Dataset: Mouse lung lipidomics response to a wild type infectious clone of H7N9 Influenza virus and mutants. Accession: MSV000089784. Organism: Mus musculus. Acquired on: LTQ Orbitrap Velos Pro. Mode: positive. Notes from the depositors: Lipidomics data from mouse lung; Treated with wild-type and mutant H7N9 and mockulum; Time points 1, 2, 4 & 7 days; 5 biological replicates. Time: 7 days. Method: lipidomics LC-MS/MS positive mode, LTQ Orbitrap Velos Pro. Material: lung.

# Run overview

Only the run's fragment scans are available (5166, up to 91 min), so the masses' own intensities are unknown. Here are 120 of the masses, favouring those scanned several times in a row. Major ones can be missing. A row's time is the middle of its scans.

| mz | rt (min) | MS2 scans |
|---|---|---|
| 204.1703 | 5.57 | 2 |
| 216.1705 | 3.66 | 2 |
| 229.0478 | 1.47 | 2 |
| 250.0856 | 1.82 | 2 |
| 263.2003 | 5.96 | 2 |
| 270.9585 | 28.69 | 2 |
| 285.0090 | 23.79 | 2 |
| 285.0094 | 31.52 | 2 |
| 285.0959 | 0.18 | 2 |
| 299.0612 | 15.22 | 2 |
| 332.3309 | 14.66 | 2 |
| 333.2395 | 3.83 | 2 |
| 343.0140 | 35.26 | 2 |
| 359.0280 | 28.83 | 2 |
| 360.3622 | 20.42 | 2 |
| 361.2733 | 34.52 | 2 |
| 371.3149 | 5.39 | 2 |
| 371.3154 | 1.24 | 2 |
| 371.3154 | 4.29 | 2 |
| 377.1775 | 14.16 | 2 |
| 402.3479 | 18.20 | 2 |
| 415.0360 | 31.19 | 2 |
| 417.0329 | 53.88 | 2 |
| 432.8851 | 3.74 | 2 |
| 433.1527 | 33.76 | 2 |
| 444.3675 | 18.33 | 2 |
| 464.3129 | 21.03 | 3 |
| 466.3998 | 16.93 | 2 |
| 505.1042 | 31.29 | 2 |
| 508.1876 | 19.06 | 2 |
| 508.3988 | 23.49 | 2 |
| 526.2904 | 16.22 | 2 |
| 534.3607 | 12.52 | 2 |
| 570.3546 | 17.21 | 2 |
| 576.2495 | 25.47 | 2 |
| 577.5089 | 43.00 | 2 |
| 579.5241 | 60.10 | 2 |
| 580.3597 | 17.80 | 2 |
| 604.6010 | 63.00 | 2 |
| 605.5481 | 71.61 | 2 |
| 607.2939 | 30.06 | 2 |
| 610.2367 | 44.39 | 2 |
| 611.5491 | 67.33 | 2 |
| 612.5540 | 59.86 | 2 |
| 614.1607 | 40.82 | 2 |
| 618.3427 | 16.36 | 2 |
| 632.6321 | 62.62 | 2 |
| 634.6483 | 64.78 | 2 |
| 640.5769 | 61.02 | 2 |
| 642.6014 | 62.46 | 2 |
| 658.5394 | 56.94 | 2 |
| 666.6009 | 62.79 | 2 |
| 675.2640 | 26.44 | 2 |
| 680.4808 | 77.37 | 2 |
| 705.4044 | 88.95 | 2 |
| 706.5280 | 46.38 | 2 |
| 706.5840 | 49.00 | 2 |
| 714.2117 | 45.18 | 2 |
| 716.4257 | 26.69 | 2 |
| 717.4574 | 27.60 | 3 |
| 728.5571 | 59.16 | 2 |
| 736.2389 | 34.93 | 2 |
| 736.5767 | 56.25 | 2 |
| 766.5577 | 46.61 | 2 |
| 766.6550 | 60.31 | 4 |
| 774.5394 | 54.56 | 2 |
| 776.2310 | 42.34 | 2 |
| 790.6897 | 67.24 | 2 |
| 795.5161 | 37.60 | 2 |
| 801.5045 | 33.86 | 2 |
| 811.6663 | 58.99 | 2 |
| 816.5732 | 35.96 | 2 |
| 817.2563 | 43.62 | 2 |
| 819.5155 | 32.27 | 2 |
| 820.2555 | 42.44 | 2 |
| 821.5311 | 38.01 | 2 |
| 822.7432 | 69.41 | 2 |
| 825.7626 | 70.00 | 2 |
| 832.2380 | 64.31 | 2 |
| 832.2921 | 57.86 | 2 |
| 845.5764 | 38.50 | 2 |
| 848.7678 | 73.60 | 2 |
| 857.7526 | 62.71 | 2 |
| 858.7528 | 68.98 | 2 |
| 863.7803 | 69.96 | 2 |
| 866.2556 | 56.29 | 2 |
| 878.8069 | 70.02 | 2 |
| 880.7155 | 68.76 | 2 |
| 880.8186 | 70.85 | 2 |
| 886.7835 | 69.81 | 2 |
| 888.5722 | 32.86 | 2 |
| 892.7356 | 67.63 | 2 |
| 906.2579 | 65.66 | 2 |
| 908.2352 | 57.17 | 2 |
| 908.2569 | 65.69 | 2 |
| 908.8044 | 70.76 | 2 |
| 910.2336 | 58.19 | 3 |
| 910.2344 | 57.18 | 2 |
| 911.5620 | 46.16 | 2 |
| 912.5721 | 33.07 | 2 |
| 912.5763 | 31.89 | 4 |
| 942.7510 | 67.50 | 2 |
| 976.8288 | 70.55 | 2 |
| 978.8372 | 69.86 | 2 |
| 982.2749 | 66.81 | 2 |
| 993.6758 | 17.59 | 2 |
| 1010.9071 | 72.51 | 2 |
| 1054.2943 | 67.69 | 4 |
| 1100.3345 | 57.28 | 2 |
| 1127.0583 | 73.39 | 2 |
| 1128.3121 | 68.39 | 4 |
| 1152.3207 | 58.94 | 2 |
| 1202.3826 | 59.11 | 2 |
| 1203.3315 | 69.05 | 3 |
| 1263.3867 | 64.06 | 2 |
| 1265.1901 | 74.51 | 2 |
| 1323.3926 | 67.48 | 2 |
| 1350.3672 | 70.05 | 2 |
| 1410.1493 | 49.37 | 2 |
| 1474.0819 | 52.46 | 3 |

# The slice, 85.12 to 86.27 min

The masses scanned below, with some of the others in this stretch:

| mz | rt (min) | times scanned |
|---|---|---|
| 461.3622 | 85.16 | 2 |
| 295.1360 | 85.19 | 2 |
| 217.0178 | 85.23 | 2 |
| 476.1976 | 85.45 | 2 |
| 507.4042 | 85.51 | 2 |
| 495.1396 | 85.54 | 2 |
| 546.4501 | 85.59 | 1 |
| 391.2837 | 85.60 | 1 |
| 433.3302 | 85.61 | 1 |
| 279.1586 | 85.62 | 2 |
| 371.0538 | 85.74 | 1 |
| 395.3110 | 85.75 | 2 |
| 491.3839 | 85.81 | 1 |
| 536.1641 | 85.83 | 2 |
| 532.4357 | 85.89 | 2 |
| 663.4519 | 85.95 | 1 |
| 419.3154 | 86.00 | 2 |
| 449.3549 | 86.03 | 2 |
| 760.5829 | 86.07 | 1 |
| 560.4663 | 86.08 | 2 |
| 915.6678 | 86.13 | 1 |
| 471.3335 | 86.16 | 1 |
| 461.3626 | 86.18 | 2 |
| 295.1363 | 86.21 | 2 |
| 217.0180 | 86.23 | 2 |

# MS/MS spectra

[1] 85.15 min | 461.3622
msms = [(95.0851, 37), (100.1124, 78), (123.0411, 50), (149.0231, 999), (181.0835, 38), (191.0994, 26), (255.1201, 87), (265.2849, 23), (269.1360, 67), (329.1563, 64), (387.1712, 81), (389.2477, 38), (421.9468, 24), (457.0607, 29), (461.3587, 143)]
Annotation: Ion C29H49O4+, likely [M+H]+ of C29H48O4; structure open. Confidence 0.90. Likely class: Benzene and substituted derivatives.
Chance of each structure for C29H48O4 [M+H]+: 1-O-decyl 2-O-undecyl benzene-1,2-dicarboxylate, CCCCCCCCCCCOC(=O)c1ccccc1C(=O)OCCCCCCCCCC, p=0.16 | 2-henicosoxycarbonylbenzoic acid, CCCCCCCCCCCCCCCCCCCCCOC(=O)c1ccccc1C(=O)O, p=0.10 | 2-O-heptan-2-yl 1-O-tetradecyl benzene-1,2-dicarboxylate, CCCCCCCCCCCCCCOC(=O)c1ccccc1C(=O)OC(C)CCCCC, p=0.03 | none of these, p=0.71
Peak formulas, by exact mass: 461.3587 precursor | 149.0231 C8H5O3+

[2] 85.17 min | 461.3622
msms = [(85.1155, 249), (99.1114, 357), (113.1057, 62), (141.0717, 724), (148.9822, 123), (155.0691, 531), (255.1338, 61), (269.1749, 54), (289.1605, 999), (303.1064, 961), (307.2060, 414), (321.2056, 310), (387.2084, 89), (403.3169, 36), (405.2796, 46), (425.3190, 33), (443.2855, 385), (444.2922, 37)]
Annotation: Composition C29H49O4+; not identified further. A better scan would help confirm this. Some main peaks are unassigned, so the spectrum may be mixed.

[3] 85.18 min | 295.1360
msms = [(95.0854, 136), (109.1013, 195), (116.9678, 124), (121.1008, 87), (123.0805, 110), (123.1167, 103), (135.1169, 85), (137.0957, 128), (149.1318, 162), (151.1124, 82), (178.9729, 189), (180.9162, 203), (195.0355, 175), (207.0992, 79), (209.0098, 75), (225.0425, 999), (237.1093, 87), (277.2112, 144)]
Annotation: Likely siloxane background ion. Confidence 0.95.

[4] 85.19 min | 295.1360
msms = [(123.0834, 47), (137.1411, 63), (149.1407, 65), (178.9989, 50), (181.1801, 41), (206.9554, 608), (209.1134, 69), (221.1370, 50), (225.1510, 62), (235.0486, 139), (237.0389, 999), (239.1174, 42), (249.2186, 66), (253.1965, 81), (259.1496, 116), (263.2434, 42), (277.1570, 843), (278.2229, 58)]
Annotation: Likely siloxane background ion. A better scan would help confirm this. Confidence 0.93.

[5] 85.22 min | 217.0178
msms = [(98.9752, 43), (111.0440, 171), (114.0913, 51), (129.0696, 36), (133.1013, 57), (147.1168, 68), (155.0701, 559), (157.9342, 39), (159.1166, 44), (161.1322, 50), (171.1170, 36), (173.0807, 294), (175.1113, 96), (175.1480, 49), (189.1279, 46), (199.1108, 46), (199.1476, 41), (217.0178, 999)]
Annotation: Small ions: 111.0440 C6H7O2+. No confident formula. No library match.

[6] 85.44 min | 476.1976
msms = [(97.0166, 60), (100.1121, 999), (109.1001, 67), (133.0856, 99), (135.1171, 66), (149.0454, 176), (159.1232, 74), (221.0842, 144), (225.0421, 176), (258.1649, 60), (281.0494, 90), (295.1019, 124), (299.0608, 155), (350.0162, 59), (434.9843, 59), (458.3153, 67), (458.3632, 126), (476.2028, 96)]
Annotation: Small ions: 135.1171 C10H15+, 100.1121 C6H14N+. No confident formula. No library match.

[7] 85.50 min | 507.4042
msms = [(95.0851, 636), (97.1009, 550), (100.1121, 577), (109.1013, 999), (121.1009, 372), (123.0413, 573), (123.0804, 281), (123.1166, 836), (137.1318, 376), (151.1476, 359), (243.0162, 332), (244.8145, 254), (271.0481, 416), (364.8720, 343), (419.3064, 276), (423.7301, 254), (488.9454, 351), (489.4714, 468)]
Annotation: Ion formula probably C31H55O5+. A better scan would help confirm this.

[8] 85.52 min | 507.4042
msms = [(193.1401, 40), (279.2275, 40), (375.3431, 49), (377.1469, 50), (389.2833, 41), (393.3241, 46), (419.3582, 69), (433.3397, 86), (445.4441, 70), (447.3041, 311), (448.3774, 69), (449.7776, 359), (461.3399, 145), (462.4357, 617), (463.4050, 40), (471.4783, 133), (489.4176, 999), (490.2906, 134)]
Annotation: Ion formula probably C31H55O5+. A better scan would help confirm this. Some main peaks are unassigned, so the spectrum may be mixed.

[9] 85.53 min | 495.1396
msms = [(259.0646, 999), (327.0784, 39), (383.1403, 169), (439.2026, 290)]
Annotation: Tentative formulas, best first: C20H28N2NaO9S+ 0.23. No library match.

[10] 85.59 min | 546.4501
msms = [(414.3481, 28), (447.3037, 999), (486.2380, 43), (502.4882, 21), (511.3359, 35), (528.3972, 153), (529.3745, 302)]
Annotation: Ion formula probably C34H60NO4+. A better scan would help confirm this. Some main peaks are unassigned, so the spectrum may be mixed.

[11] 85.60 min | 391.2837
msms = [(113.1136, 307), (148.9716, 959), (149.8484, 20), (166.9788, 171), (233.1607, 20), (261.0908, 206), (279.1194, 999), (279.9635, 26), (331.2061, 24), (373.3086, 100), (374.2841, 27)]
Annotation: Ion formula probably C24H39O4+. A better scan would help confirm this. Some main peaks are unassigned, so the spectrum may be mixed.

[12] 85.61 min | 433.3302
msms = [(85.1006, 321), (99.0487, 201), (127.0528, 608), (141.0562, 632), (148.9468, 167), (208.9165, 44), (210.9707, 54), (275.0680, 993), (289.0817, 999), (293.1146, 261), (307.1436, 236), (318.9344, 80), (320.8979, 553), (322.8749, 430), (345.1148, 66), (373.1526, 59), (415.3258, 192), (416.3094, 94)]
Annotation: Ion formula probably C27H45O4+. Some main peaks are unassigned, so the spectrum may be mixed.

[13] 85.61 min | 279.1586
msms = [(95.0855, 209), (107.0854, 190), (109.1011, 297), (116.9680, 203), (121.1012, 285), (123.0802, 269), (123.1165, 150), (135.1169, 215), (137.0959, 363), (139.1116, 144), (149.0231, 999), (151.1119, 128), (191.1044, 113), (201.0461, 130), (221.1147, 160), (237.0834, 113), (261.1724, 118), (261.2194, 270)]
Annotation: Composition C16H23O4+; not identified further. Confidence 1.00. Likely class: Benzene and substituted derivatives.
Peak formulas, by exact mass: 151.1119 C10H15O+ | 149.0231 C8H5O3+ | 139.1116 C9H15O+ | 137.0959 C9H13O+ | 135.1169 C10H15+ | 123.1165 C9H15+ | 123.0802 C8H11O+ | 121.1012 C9H13+ | 109.1011 C8H13+ | 107.0854 C8H11+ | 95.0855 C7H11+

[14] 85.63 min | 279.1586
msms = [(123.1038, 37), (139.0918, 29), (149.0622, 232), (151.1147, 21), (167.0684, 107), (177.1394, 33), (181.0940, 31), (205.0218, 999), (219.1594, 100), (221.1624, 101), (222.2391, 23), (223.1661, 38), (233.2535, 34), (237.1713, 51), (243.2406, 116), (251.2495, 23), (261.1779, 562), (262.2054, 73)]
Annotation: Composition C16H23O4+; not identified further. A better scan would help confirm this. Some main peaks are unassigned, so the spectrum may be mixed.

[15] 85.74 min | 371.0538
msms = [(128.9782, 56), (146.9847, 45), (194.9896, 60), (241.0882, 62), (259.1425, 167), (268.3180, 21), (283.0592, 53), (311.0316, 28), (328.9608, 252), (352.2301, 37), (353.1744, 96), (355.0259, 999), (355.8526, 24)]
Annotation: Likely metal adduct ion. A better scan would help confirm this. Confidence 0.76.

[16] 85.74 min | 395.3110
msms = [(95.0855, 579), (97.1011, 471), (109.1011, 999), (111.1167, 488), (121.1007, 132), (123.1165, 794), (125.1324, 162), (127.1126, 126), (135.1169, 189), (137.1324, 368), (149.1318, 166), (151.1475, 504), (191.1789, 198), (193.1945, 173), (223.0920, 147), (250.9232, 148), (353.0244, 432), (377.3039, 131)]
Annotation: Small ions: 151.1475 C11H19+, 149.1318 C11H17+, 137.1324 C10H17+, 135.1169 C10H15+, 125.1324 C9H17+, 123.1165 C9H15+, 121.1007 C9H13+, 111.1167 C8H15+, 109.1011 C8H13+, 97.1011 C7H13+, 95.0855 C7H11+. Tentative formulas, best first: C19H43N2O6+ 0.21. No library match.

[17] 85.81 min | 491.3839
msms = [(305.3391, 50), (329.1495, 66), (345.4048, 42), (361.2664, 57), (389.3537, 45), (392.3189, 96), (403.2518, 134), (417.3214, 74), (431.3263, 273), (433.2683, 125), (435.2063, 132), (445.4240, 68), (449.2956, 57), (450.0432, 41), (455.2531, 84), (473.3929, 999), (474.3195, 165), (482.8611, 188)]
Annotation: Ion formula probably C29H51N2O4+. A better scan would help confirm this. Some main peaks are unassigned, so the spectrum may be mixed.

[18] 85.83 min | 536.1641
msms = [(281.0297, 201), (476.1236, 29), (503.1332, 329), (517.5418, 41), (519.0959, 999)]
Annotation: Likely siloxane background ion. A better scan would help confirm this. Confidence 0.93.

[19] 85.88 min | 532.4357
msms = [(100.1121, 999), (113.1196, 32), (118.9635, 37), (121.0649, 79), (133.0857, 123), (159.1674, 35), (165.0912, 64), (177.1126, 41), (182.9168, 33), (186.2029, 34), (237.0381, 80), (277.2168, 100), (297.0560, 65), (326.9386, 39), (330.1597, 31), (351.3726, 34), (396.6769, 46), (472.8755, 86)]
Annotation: Tentative formulas, best first: C33H58NO4+ 0.78. If C33H58NO4+: assigned ions: 277.2168 C18H29O2+, 165.0912 C10H13O2+, 121.0649 C8H9O+, 100.1121 C6H14N+. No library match.

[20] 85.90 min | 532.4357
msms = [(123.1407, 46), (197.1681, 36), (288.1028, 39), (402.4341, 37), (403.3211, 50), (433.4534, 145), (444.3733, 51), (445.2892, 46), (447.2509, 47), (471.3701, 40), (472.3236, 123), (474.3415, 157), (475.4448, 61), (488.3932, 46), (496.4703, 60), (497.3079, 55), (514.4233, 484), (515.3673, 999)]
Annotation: Ion formula probably C33H58NO4+.

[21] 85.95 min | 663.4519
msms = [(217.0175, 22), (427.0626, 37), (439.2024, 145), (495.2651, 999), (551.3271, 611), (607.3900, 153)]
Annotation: Likely Tris(2,4-di-tert-butylphenyl)phosphate, CC(C)(C)c1ccc(OP(=O)(Oc2ccc(C(C)(C)C)cc2C(C)(C)C)Oc2ccc(C(C)(C)C)cc2C(C)(C)C)c(C(C)(C)C)c1 (C42H63O4P, [M+H]+). Confidence 0.80. Likely class: Organic phosphoric acids and derivatives.
Chance of each structure for C42H63O4P [M+H]+: Tris(2,4-di-tert-butylphenyl)phosphate, CC(C)(C)c1ccc(OP(=O)(Oc2ccc(C(C)(C)C)cc2C(C)(C)C)Oc2ccc(C(C)(C)C)cc2C(C)(C)C)c(C(C)(C)C)c1, p=0.80 | tris(3,5-ditert-butylphenyl) phosphate, CC(C)(C)c1cc(OP(=O)(Oc2cc(C(C)(C)C)cc(C(C)(C)C)c2)Oc2cc(C(C)(C)C)cc(C(C)(C)C)c2)cc(C(C)(C)C)c1, p=0.04 | none of these, p=0.16
Peak formulas, by exact mass: 607.3900 C38H56O4P+ | 551.3271 C34H48O4P+ | 495.2651 C30H40O4P+ | 439.2024 C26H32O4P+

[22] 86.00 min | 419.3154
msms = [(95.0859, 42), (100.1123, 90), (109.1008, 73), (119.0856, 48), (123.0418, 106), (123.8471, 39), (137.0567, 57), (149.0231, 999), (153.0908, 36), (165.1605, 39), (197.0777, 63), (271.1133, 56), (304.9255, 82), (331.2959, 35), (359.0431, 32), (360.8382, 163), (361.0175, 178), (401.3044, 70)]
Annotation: Tentatively Diisononyl phthalate, CC(C)CCCCCCOC(=O)c1ccccc1C(=O)OCCCCCCC(C)C or a related isomer (C26H42O4, [M+H]+). Confidence 0.55.
Chance of each structure for C26H42O4 [M+H]+: Diisononyl phthalate, CC(C)CCCCCCOC(=O)c1ccccc1C(=O)OCCCCCCC(C)C, p=0.50 | none of these, p=0.50
Peak formulas, by exact mass: 401.3044 C26H41O3+ | 149.0231 C8H5O3+ | 119.0856 C9H11+ | 109.1008 C8H13+ | 95.0859 C7H11+

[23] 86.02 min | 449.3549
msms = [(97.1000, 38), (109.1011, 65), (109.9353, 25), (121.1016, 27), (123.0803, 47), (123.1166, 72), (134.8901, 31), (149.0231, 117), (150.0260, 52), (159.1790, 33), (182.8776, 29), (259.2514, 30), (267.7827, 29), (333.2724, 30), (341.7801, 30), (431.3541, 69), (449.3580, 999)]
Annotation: Small ions: 123.1166 C9H15+, 123.0803 C8H11O+, 121.1016 C9H13+, 109.1011 C8H13+. No confident formula. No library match.

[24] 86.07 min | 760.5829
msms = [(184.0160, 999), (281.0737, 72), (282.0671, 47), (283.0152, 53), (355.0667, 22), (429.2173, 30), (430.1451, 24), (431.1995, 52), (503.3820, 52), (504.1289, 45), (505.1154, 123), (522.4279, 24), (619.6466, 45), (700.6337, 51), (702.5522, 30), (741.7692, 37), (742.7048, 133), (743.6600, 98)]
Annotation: Likely the lipid PC 34:1 (C42H82NO8P, [M+H]+). Confidence 0.76.
Peak formulas, by exact mass: 184.0160 C7H7NO3P+

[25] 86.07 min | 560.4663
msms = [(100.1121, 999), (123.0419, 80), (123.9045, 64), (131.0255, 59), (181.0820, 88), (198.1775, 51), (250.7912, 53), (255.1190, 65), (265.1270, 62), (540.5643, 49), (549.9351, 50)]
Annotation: Ion formula probably C35H62NO4+. A better scan would help confirm this. Confidence 0.74.
Peak formulas, by exact mass: 100.1121 C6H14N+

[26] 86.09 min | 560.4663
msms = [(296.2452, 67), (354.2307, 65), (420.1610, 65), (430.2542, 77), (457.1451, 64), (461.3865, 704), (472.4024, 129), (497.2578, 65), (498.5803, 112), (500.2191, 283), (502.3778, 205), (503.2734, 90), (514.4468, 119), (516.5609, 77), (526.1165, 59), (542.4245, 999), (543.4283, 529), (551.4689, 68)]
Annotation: Ion formula probably C35H62NO4+. A better scan would help confirm this.

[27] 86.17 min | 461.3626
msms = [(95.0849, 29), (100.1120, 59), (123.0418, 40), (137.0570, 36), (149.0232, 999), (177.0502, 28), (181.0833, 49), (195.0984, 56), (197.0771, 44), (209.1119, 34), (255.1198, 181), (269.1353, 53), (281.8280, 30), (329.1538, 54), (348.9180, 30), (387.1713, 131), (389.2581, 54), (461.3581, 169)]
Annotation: Ion C29H49O4+, likely [M+H]+ of C29H48O4; structure open. Confidence 0.86. Likely class: Benzene and substituted derivatives. A better scan would help confirm this.
Chance of each structure for C29H48O4 [M+H]+: 1-O-decyl 2-O-undecyl benzene-1,2-dicarboxylate, CCCCCCCCCCCOC(=O)c1ccccc1C(=O)OCCCCCCCCCC, p=0.13 | 2-henicosoxycarbonylbenzoic acid, CCCCCCCCCCCCCCCCCCCCCOC(=O)c1ccccc1C(=O)O, p=0.08 | none of these, p=0.79
Peak formulas, by exact mass: 461.3581 precursor | 149.0232 C8H5O3+

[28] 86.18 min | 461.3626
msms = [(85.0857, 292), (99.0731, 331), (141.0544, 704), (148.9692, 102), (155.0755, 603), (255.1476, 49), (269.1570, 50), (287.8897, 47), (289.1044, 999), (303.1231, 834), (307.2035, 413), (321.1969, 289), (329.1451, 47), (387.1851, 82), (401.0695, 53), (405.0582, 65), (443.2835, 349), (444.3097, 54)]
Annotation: Ion formula probably C29H49O4+. A better scan would help confirm this. Some main peaks are unassigned, so the spectrum may be mixed.

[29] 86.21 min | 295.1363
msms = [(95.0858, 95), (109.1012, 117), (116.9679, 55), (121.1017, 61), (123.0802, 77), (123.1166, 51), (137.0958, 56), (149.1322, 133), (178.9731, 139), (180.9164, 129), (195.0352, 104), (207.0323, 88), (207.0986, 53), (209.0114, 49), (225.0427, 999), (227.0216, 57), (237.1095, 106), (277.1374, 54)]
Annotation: Small ions: 149.1322 C11H17+, 137.0958 C9H13O+, 123.1166 C9H15+, 123.0802 C8H11O+, 121.1017 C9H13+, 109.1012 C8H13+, 95.0858 C7H11+. No confident formula. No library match.

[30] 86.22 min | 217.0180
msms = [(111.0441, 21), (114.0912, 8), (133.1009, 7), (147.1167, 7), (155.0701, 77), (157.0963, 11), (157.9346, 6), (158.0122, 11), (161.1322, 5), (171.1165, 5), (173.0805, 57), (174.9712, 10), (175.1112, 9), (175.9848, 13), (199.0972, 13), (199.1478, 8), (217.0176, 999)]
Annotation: Neutral losses: C3H6 to 174.9712. Small ions: 111.0441 C6H7O2+. No confident formula. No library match.

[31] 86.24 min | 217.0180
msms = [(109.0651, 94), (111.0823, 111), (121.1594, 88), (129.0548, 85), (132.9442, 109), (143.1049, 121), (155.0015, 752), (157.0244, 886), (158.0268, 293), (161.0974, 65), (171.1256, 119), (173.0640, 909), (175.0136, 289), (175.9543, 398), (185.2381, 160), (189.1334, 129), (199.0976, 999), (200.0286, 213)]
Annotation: Small ions: 129.0548 C6H9O3+, 109.0651 C7H9O+. No confident formula. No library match.

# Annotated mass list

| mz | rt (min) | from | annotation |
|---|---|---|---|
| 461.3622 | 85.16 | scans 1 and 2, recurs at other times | probably C29H48O4 [M+H]+ (perhaps background, or a peak's tail) |
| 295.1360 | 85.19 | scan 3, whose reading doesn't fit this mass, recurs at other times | not assigned (perhaps background, or a peak's tail) |
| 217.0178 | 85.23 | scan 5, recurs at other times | not assigned (perhaps background, or a peak's tail) |
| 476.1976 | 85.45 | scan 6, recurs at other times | not assigned (perhaps background, or a peak's tail) |
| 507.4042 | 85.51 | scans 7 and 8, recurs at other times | tentatively C31H55O5+ (perhaps background, or a peak's tail) |
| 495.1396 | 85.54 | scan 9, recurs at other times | not assigned (perhaps background, or a peak's tail) |
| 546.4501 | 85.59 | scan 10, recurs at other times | tentatively C34H60NO4+ (the spectrum may be mixed) (perhaps background, or a peak's tail) |
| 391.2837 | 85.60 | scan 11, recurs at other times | tentatively C24H39O4+ (the spectrum may be mixed) (perhaps background, or a peak's tail) |
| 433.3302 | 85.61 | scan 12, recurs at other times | tentatively C27H45O4+ (the spectrum may be mixed) (perhaps background, or a peak's tail) |
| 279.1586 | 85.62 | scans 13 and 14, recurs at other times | C16H23O4+ (perhaps background, or a peak's tail) |
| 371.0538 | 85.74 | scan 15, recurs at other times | probably a metal adduct ion (perhaps background, or a peak's tail) |
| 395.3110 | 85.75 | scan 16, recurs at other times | not assigned (perhaps background, or a peak's tail) |
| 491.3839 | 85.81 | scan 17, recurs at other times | tentatively C29H51N2O4+ (the spectrum may be mixed) (perhaps background, or a peak's tail) |
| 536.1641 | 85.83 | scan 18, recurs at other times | probably a siloxane background ion (perhaps background, or a peak's tail) |
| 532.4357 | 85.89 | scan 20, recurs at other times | tentatively C33H58NO4+ (perhaps background, or a peak's tail) |
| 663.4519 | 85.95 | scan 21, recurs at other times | likely Tris(2,4-di-tert-butylphenyl)phosphate, C42H63O4P [M+H]+, usually a lab contaminant (perhaps background, or a peak's tail) |
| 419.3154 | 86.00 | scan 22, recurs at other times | tentatively Diisononyl phthalate or an isomer, C26H42O4 [M+H]+, usually a lab contaminant (perhaps background, or a peak's tail) |
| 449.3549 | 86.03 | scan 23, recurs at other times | not assigned (perhaps background, or a peak's tail) |
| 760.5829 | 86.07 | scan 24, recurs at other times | likely PC 34:1, C42H82NO8P [M+H]+ (perhaps background, or a peak's tail) |
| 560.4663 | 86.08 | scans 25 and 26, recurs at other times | tentatively C35H62NO4+ (perhaps background, or a peak's tail) |
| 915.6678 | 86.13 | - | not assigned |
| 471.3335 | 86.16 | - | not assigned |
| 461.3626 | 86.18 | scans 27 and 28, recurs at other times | probably C29H48O4 [M+H]+ (perhaps background, or a peak's tail) |
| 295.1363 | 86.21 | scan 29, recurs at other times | not assigned (perhaps background, or a peak's tail) |
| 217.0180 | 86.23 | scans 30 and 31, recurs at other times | not assigned (perhaps background, or a peak's tail) |